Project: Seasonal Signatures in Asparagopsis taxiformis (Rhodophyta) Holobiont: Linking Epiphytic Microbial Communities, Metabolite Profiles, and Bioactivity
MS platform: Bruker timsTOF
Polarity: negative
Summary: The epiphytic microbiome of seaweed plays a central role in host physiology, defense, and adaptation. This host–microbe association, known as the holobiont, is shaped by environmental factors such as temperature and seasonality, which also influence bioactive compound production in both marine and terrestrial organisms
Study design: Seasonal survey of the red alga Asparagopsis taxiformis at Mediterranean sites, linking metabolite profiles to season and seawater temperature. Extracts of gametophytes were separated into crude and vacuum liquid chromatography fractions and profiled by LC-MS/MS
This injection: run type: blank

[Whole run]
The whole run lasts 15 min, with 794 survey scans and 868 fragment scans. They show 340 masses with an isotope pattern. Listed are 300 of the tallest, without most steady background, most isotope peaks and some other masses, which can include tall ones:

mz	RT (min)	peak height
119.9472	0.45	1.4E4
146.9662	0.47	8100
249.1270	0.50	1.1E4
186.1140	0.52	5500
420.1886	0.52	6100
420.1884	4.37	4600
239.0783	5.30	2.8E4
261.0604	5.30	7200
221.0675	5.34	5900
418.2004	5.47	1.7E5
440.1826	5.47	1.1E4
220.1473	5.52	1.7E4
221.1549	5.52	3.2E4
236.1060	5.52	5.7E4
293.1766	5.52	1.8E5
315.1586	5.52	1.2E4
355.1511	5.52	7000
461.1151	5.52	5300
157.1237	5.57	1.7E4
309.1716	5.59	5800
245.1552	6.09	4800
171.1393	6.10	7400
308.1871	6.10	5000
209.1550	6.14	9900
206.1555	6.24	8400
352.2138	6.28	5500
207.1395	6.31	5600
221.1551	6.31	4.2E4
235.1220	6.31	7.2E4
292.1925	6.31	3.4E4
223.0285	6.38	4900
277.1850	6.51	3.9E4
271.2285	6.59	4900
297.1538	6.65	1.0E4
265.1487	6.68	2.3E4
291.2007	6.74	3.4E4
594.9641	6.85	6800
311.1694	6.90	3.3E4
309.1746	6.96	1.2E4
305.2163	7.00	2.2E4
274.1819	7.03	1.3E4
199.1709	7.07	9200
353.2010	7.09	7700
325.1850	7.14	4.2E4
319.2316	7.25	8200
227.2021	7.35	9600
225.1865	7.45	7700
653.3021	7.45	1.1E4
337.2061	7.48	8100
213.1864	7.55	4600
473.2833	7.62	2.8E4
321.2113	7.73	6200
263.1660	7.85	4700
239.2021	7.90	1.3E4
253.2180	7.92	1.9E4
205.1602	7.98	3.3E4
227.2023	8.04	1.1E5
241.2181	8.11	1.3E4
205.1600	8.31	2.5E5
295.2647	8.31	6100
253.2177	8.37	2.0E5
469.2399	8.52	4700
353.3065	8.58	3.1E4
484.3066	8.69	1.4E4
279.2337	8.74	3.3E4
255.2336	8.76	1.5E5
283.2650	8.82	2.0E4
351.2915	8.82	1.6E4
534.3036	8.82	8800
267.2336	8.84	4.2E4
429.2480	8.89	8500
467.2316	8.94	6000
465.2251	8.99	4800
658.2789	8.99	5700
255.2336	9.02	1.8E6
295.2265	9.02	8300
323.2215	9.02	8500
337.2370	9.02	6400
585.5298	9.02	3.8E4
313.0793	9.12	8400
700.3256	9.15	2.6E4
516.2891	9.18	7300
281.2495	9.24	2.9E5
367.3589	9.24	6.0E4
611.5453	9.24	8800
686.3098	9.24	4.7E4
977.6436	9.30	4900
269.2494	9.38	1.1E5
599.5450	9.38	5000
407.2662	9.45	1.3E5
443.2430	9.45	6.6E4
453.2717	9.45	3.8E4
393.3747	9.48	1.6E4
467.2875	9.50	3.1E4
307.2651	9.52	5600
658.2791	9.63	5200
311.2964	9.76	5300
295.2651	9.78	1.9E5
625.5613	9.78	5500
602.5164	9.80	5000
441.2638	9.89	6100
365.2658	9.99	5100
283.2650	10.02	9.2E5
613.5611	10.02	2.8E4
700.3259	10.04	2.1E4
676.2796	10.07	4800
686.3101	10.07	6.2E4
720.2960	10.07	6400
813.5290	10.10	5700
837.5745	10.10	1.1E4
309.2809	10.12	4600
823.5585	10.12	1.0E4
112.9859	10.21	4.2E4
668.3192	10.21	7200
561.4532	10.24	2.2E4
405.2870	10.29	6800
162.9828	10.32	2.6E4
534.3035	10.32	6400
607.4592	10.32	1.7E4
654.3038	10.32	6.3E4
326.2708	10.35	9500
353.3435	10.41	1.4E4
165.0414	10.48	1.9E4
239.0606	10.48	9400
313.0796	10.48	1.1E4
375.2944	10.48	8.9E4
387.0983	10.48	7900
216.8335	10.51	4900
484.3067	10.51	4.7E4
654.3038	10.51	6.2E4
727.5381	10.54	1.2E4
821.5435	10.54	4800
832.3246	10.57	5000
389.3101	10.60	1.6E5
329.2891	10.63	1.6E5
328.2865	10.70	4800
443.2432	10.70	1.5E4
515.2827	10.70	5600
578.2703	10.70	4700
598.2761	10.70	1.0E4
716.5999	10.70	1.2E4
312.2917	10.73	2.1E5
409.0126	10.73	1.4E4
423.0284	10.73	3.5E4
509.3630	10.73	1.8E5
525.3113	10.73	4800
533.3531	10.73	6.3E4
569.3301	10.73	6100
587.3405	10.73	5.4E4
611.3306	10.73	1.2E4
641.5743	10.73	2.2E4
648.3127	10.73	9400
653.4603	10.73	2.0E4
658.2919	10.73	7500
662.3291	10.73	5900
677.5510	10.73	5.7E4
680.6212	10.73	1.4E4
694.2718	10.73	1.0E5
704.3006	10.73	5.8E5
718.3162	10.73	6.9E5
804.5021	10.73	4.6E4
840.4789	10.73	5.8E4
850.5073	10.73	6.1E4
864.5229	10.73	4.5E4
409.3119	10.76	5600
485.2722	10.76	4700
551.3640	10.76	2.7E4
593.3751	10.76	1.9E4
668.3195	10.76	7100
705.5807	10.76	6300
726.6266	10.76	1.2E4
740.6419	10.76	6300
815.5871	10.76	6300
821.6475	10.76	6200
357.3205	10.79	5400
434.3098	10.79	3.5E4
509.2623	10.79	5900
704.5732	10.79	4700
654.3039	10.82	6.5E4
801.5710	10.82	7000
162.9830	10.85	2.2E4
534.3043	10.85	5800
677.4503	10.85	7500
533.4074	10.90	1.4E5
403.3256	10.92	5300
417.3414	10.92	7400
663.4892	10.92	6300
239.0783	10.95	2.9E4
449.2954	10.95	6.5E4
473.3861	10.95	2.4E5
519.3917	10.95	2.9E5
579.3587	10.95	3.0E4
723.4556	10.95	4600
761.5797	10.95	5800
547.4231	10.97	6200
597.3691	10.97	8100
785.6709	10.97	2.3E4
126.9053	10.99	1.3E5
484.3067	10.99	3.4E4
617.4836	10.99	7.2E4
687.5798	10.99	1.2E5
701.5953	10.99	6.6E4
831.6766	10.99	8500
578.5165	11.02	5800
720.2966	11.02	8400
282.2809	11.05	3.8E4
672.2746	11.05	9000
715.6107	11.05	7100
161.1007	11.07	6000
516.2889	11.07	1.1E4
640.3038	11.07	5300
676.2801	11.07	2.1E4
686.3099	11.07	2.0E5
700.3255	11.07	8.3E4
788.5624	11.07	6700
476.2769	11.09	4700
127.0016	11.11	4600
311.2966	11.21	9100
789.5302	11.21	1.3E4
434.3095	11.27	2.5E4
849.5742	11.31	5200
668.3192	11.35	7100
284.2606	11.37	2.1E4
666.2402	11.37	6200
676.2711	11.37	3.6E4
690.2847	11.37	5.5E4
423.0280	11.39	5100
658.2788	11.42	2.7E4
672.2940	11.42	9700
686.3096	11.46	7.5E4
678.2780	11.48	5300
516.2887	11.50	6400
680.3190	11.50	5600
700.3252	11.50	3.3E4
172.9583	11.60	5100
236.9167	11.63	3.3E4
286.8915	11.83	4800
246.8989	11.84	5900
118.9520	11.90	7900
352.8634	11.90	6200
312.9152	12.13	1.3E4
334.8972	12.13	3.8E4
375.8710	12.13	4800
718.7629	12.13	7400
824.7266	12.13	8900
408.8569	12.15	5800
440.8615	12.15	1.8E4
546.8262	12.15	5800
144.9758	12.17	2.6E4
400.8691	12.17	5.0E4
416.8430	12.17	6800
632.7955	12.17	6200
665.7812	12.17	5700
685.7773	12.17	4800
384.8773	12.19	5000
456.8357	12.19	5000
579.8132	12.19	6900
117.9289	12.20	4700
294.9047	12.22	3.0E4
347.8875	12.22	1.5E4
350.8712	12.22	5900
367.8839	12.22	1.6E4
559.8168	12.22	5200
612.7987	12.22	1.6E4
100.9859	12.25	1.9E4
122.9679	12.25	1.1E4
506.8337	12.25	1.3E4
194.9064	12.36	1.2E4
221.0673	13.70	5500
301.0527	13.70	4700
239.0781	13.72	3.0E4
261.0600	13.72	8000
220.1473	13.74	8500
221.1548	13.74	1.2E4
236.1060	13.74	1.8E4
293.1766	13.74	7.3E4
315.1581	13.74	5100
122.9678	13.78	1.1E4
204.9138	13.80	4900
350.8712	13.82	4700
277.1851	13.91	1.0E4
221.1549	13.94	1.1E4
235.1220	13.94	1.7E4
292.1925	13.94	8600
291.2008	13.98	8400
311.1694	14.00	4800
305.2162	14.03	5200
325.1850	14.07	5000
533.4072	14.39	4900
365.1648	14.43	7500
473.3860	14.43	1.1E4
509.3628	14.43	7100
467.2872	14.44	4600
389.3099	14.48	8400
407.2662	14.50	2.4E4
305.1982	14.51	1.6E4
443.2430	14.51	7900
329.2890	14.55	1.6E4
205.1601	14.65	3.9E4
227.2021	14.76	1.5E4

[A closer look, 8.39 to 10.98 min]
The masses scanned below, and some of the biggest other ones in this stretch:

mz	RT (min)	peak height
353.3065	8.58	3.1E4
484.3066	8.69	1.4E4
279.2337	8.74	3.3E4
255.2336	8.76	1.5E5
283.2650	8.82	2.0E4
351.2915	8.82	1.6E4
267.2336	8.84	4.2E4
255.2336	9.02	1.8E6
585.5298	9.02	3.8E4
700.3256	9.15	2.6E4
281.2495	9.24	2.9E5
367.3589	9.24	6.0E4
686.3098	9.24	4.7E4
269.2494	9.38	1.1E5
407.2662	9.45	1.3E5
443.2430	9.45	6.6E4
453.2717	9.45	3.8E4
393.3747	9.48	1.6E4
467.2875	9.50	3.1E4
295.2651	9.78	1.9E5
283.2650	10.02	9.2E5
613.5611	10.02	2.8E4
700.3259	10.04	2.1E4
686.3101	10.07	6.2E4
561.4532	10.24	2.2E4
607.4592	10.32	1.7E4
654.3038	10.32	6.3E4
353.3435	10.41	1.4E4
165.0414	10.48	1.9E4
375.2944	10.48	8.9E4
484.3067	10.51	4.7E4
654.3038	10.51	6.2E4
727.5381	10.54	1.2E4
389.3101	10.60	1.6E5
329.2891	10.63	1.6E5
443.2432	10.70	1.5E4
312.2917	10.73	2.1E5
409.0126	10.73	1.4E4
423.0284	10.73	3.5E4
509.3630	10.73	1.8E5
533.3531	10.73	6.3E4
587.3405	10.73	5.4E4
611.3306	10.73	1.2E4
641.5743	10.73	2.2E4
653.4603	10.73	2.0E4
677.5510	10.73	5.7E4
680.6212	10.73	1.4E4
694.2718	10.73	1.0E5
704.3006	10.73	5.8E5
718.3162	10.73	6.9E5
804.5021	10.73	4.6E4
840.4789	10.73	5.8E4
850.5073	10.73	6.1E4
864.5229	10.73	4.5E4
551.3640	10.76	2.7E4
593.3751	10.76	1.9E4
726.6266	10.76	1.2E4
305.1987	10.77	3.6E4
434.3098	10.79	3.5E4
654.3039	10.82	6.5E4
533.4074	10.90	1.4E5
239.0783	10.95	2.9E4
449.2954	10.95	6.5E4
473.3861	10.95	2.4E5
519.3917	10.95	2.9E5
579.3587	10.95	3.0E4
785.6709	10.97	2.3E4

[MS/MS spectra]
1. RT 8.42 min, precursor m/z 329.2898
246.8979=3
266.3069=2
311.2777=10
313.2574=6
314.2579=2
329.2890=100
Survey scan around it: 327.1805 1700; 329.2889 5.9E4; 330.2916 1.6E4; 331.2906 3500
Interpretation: Best ion formula, uncertain: C20H41OS-. This scan alone may not settle the call. Confidence 0.77.
Peak assignments:
- 311.2777 C20H39S- (loss of H2O)
- 313.2574 C19H37OS- (loss of CH4)
- 329.2890 C20H41OS- precursor

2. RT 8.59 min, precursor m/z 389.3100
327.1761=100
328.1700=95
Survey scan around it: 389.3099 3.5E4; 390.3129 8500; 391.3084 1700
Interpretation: Best ion formula, uncertain: C22H45O3S-. This ion alone may not settle the call. Some main peaks are unassigned, so the spectrum may be mixed.

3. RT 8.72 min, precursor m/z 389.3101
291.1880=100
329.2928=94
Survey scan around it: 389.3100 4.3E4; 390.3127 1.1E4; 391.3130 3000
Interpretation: Best ion formula, uncertain: C22H45O3S-. This ion alone may not settle the call. Some main peaks are unassigned, so the spectrum may be mixed.

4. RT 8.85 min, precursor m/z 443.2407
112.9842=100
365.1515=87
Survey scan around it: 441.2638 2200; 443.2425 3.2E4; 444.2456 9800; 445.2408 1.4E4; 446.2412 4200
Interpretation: Best ion formula, uncertain: C20H40ClO8-. This ion alone may not settle the call. Some main peaks are unassigned, so the spectrum may be mixed.

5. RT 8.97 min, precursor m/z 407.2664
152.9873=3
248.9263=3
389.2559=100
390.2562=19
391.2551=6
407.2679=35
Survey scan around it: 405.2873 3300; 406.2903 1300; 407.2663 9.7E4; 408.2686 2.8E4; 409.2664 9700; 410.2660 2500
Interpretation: Comes out with scan 4, and the two masses fit one molecule, C20H40O8, as [M+Cl]- there and [M-H]- here. So this ion is probably C20H39O8-.
Peak assignments:
- 389.2559 C20H37O7- (loss of H2O)
- 407.2679 C20H39O8- precursor

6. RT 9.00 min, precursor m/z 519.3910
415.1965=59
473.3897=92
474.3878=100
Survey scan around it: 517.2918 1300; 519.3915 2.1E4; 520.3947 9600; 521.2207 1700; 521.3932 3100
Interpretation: Best ion formula, uncertain: C28H55O8-. This scan alone may not settle the call. Some main peaks are unassigned, so the spectrum may be mixed.

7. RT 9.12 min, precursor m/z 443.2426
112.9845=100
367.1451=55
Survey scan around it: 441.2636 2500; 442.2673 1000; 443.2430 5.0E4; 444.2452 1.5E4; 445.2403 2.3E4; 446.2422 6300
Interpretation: Ion formula C26H35O6-; adduct and structure open. This scan alone may not settle the call. Some main peaks are unassigned, so the spectrum may be mixed.

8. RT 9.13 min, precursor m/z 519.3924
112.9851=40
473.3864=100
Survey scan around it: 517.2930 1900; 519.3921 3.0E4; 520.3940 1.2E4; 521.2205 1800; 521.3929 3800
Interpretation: Best ion formula, uncertain: C28H55O8-. Confidence 0.56.
Peak assignments:
- 473.3864 C27H53O6- (loss of CH2O2)

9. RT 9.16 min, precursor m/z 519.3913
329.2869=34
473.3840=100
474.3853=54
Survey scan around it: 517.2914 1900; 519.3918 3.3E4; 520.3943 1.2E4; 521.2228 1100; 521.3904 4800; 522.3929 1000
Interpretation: Ion formula C28H55O8-; adduct and structure open. This scan alone may not settle the call. Confidence 0.96.
Peak assignments:
- 473.3840 C27H53O6- (loss of CH2O2)

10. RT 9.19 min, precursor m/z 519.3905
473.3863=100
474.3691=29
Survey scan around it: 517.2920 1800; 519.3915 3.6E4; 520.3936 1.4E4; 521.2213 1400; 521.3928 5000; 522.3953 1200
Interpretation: Ion formula C28H55O8-; adduct and structure open. This scan alone may not settle the call. Confidence 0.96.
Peak assignments:
- 473.3863 C27H53O6- (loss of CH2O2)

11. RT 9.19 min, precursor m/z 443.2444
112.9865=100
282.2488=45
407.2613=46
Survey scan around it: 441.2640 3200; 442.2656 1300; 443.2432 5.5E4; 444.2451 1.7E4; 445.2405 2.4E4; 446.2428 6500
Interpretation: Ion formula C26H35O6-; adduct and structure open. This scan alone may not settle the call. Some main peaks are unassigned, so the spectrum may be mixed.

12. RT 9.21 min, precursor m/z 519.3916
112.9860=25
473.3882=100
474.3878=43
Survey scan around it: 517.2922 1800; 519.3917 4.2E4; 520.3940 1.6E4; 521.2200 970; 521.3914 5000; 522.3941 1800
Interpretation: Ion formula C28H55O8-; adduct and structure open. This scan alone may not settle the call.

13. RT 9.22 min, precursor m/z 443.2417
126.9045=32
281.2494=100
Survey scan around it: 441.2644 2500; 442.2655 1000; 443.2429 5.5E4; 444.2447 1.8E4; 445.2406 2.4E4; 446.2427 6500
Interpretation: Best ion formula, uncertain: C20H40ClO8-. This ion alone may not settle the call. Confidence 0.81.
Peak assignments:
- 281.2494 C18H33O2-

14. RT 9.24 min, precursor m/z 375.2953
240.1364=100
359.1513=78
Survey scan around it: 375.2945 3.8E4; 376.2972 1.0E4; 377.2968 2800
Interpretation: Best ion formula, uncertain: C21H43O3S-. This ion alone may not settle the call. Some main peaks are unassigned, so the spectrum may be mixed.

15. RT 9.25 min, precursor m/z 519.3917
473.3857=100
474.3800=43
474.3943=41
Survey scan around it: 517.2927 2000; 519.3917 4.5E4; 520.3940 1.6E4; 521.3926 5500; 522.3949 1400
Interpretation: Ion formula C28H55O8-; adduct and structure open. This scan alone may not settle the call. Confidence 0.90.
Peak assignments:
- 473.3857 C27H53O6- (loss of CH2O2)

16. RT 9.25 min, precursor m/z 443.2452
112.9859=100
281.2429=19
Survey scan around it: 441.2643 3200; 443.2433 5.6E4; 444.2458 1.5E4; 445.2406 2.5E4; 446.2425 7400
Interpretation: Ion formula C26H35O6-; adduct and structure open. This scan alone may not settle the call. Some main peaks are unassigned, so the spectrum may be mixed.

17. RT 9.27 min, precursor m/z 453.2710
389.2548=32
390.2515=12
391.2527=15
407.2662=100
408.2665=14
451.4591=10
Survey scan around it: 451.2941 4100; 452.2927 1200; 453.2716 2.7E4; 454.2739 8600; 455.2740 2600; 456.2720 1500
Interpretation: This mass peaks at the same time as that of scan 4, and the two masses fit one molecule, C20H40O8, as [M+Cl]- there and [M+HCOO]- here. That would make the ion C21H41O10-.
Peak assignments:
- 389.2548 C20H37O7- (loss of CH2O2 + H2O)
- 407.2662 C20H39O8- (loss of CH2O2)

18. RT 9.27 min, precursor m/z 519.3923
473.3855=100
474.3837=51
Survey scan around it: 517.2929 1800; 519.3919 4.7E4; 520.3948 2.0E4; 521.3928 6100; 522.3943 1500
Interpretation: Best ion formula, uncertain: C28H55O8-. Confidence 0.72.
Peak assignments:
- 473.3855 C27H53O6- (loss of CH2O2)

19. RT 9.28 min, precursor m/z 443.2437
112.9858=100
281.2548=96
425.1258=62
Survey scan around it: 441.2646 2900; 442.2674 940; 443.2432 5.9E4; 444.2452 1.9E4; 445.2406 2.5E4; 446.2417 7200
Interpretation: Ion formula C26H35O6-; adduct and structure open. This scan alone may not settle the call. Some main peaks are unassigned, so the spectrum may be mixed.

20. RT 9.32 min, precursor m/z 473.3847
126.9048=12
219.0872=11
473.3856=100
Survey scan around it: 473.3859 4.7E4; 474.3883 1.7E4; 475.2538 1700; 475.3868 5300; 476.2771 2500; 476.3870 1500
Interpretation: Appears at about the same time as scan 8, which has this ion among its fragments, so it may be a piece broken off in the ion source. Without that clue: Best ion formula, uncertain: C27H53O6-. This ion alone may not settle the call.

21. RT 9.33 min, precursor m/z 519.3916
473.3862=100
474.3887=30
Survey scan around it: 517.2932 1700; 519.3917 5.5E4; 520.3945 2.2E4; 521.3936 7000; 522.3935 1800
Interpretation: Best ion formula, uncertain: C28H55O8-. Confidence 0.72.
Peak assignments:
- 473.3862 C27H53O6- (loss of CH2O2)

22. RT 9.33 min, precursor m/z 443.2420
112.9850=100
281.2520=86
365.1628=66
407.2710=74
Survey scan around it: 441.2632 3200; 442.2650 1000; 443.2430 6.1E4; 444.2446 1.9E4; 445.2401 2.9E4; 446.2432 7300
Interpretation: Ion formula C26H35O6-; adduct and structure open. This scan alone may not settle the call. Some main peaks are unassigned, so the spectrum may be mixed.

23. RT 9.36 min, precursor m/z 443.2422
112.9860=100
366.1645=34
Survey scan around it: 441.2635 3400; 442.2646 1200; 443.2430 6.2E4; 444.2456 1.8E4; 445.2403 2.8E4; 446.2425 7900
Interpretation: Ion formula C26H35O6-; adduct and structure open. This scan alone may not settle the call. Some main peaks are unassigned, so the spectrum may be mixed.

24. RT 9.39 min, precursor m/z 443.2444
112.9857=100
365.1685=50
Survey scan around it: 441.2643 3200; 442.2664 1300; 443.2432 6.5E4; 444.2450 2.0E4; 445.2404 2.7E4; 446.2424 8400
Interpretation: Ion formula C26H35O6-; adduct and structure open. This scan alone may not settle the call. Some main peaks are unassigned, so the spectrum may be mixed.

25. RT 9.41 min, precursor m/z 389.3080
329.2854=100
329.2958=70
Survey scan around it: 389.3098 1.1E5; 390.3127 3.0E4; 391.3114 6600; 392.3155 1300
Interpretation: Ion formula C25H41O3-; adduct and structure open. This scan alone may not settle the call. Confidence 0.96.
Chance of each structure for C23H38O [M+CH3COO]-:
- 3-heptadec-7-enylphenol, CCCCCCCCCC=CCCCCCCc1cccc(O)c1, p=0.16
- not listed, p=0.84
Peak assignments:
- 329.2854 C23H37O- (loss of C2H4O2)

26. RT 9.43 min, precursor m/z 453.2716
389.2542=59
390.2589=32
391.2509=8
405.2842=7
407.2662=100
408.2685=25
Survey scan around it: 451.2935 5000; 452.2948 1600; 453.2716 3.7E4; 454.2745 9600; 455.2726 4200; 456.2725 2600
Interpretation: This mass peaks at the same time as that of scan 4, and together they fit one molecule, C20H40O8, as [M+Cl]- there and [M+HCOO]- here. So this ion is probably C21H41O10-.
Peak assignments:
- 389.2542 C20H37O7- (loss of CH2O2 + H2O)
- 407.2662 C20H39O8- (loss of CH2O2)

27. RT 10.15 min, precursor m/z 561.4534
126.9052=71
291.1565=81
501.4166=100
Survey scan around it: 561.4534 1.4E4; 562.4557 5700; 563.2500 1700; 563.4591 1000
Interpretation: Best ion formula, uncertain: C35H61O5-. This ion alone may not settle the call. Some main peaks are unassigned, so the spectrum may be mixed.

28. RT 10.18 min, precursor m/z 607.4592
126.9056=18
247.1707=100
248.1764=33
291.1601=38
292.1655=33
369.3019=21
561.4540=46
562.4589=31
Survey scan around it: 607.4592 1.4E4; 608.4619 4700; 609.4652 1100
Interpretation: Ion formula C36H63O7-; adduct and structure open. Confidence 0.91.
Peak assignments:
- 247.1707 C16H23O2-
- 291.1601 C17H23O4-
- 369.3019 C22H41O4-
- 561.4540 C35H61O5- (loss of CH2O2)
- 562.4589 C35H62O5-•

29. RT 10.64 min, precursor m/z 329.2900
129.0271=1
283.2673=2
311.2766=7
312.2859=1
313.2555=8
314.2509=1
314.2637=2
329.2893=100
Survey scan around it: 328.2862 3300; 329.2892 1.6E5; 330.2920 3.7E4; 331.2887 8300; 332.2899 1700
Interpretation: Best ion formula, uncertain: C19H38NO3-. The selected precursor is its M+1 isotope peak.

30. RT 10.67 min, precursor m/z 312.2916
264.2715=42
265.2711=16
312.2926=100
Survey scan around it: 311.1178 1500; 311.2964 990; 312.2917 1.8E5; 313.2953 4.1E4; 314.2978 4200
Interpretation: Ion formula C19H38NO2-; adduct and structure open. This scan alone may not settle the call.

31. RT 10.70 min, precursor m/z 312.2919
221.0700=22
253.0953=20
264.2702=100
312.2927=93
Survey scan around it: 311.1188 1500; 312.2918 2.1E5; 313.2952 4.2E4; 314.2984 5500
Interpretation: Ion formula C19H38NO2-; adduct and structure open. This scan alone may not settle the call. Confidence 0.96.
Peak assignments:
- 264.2702 C18H34N- (loss of CH4O2)
- 312.2927 C19H38NO2- precursor

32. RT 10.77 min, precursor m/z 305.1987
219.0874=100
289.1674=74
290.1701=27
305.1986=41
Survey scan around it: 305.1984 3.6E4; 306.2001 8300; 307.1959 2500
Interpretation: Best ion formula, uncertain: C15H29O6-. This scan alone may not settle the call.

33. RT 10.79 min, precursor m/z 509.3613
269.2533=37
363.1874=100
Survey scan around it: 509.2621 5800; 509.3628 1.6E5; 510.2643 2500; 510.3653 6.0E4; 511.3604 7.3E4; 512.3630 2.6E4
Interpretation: Best ion formula, uncertain: C27H54ClO6-. This ion alone may not settle the call. Some main peaks are unassigned, so the spectrum may be mixed.

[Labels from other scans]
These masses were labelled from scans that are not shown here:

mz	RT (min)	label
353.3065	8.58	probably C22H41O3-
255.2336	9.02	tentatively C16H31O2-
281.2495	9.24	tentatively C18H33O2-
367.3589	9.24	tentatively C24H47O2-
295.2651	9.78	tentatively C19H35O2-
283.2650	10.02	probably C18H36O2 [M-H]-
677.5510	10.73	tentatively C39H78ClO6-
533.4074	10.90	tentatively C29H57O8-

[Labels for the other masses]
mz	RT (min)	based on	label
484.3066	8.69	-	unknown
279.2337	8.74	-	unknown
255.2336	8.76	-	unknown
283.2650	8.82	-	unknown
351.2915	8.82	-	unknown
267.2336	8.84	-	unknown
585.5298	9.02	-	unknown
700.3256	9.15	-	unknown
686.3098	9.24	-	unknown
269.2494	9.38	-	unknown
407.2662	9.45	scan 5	tentatively C20H39O8-, which with 453.2717 and 443.2430 fits [M-H]- of C20H40O8
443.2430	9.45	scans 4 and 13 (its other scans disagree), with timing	probably [M+Cl]- of the molecule that gives 407.2662 (tentatively C20H40O8)
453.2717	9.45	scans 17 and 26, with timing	probably [M+HCOO]- of the molecule that gives 407.2662 (tentatively C20H40O8)
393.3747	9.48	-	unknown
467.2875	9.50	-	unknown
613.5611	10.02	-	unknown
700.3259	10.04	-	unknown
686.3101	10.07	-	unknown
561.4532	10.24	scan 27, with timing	C35H61O5-, probably an in-source fragment of the molecule that gives 607.4592 (C36H63O7-)
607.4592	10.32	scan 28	C36H63O7-
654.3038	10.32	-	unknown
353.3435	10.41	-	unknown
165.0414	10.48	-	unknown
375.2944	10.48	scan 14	tentatively C21H43O3S- (the spectrum may be mixed)
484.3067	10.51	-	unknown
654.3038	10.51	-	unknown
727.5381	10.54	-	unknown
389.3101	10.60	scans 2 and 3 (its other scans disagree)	tentatively C22H45O3S- (the spectrum may be mixed)
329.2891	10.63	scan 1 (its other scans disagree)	tentatively C20H41OS-
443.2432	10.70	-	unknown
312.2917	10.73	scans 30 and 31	probably C19H38NO2-
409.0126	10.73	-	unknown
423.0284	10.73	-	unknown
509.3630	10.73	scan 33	tentatively C27H54ClO6- (the spectrum may be mixed)
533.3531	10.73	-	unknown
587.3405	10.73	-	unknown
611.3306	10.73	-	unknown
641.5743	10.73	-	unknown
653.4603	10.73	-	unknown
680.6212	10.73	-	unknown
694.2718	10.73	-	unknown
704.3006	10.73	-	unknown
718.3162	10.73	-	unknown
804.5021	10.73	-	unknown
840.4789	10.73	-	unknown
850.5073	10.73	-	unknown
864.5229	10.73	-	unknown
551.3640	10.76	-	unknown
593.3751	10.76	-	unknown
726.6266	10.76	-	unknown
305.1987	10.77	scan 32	tentatively C15H29O6-
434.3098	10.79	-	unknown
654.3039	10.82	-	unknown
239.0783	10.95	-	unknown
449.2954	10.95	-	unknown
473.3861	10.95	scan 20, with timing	probably [M-H]- of the molecule that gives 533.4074 (tentatively C27H54O6)
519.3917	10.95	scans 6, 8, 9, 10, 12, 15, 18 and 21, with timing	probably [M+HCOO]- of the molecule that gives 533.4074 (tentatively C27H54O6)
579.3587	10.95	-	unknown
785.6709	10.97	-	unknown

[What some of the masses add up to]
- At 9.45 min, 3 masses probably come from one molecule, C20H40O8: 407.2662 [M-H]-, 453.2717 [M+HCOO]- and 443.2430 [M+Cl]-.
- At 10.90 min, 3 masses probably come from one molecule, C27H54O6: 533.4074 [M+CH3COO]-, 473.3861 [M-H]- and 519.3917 [M+HCOO]-.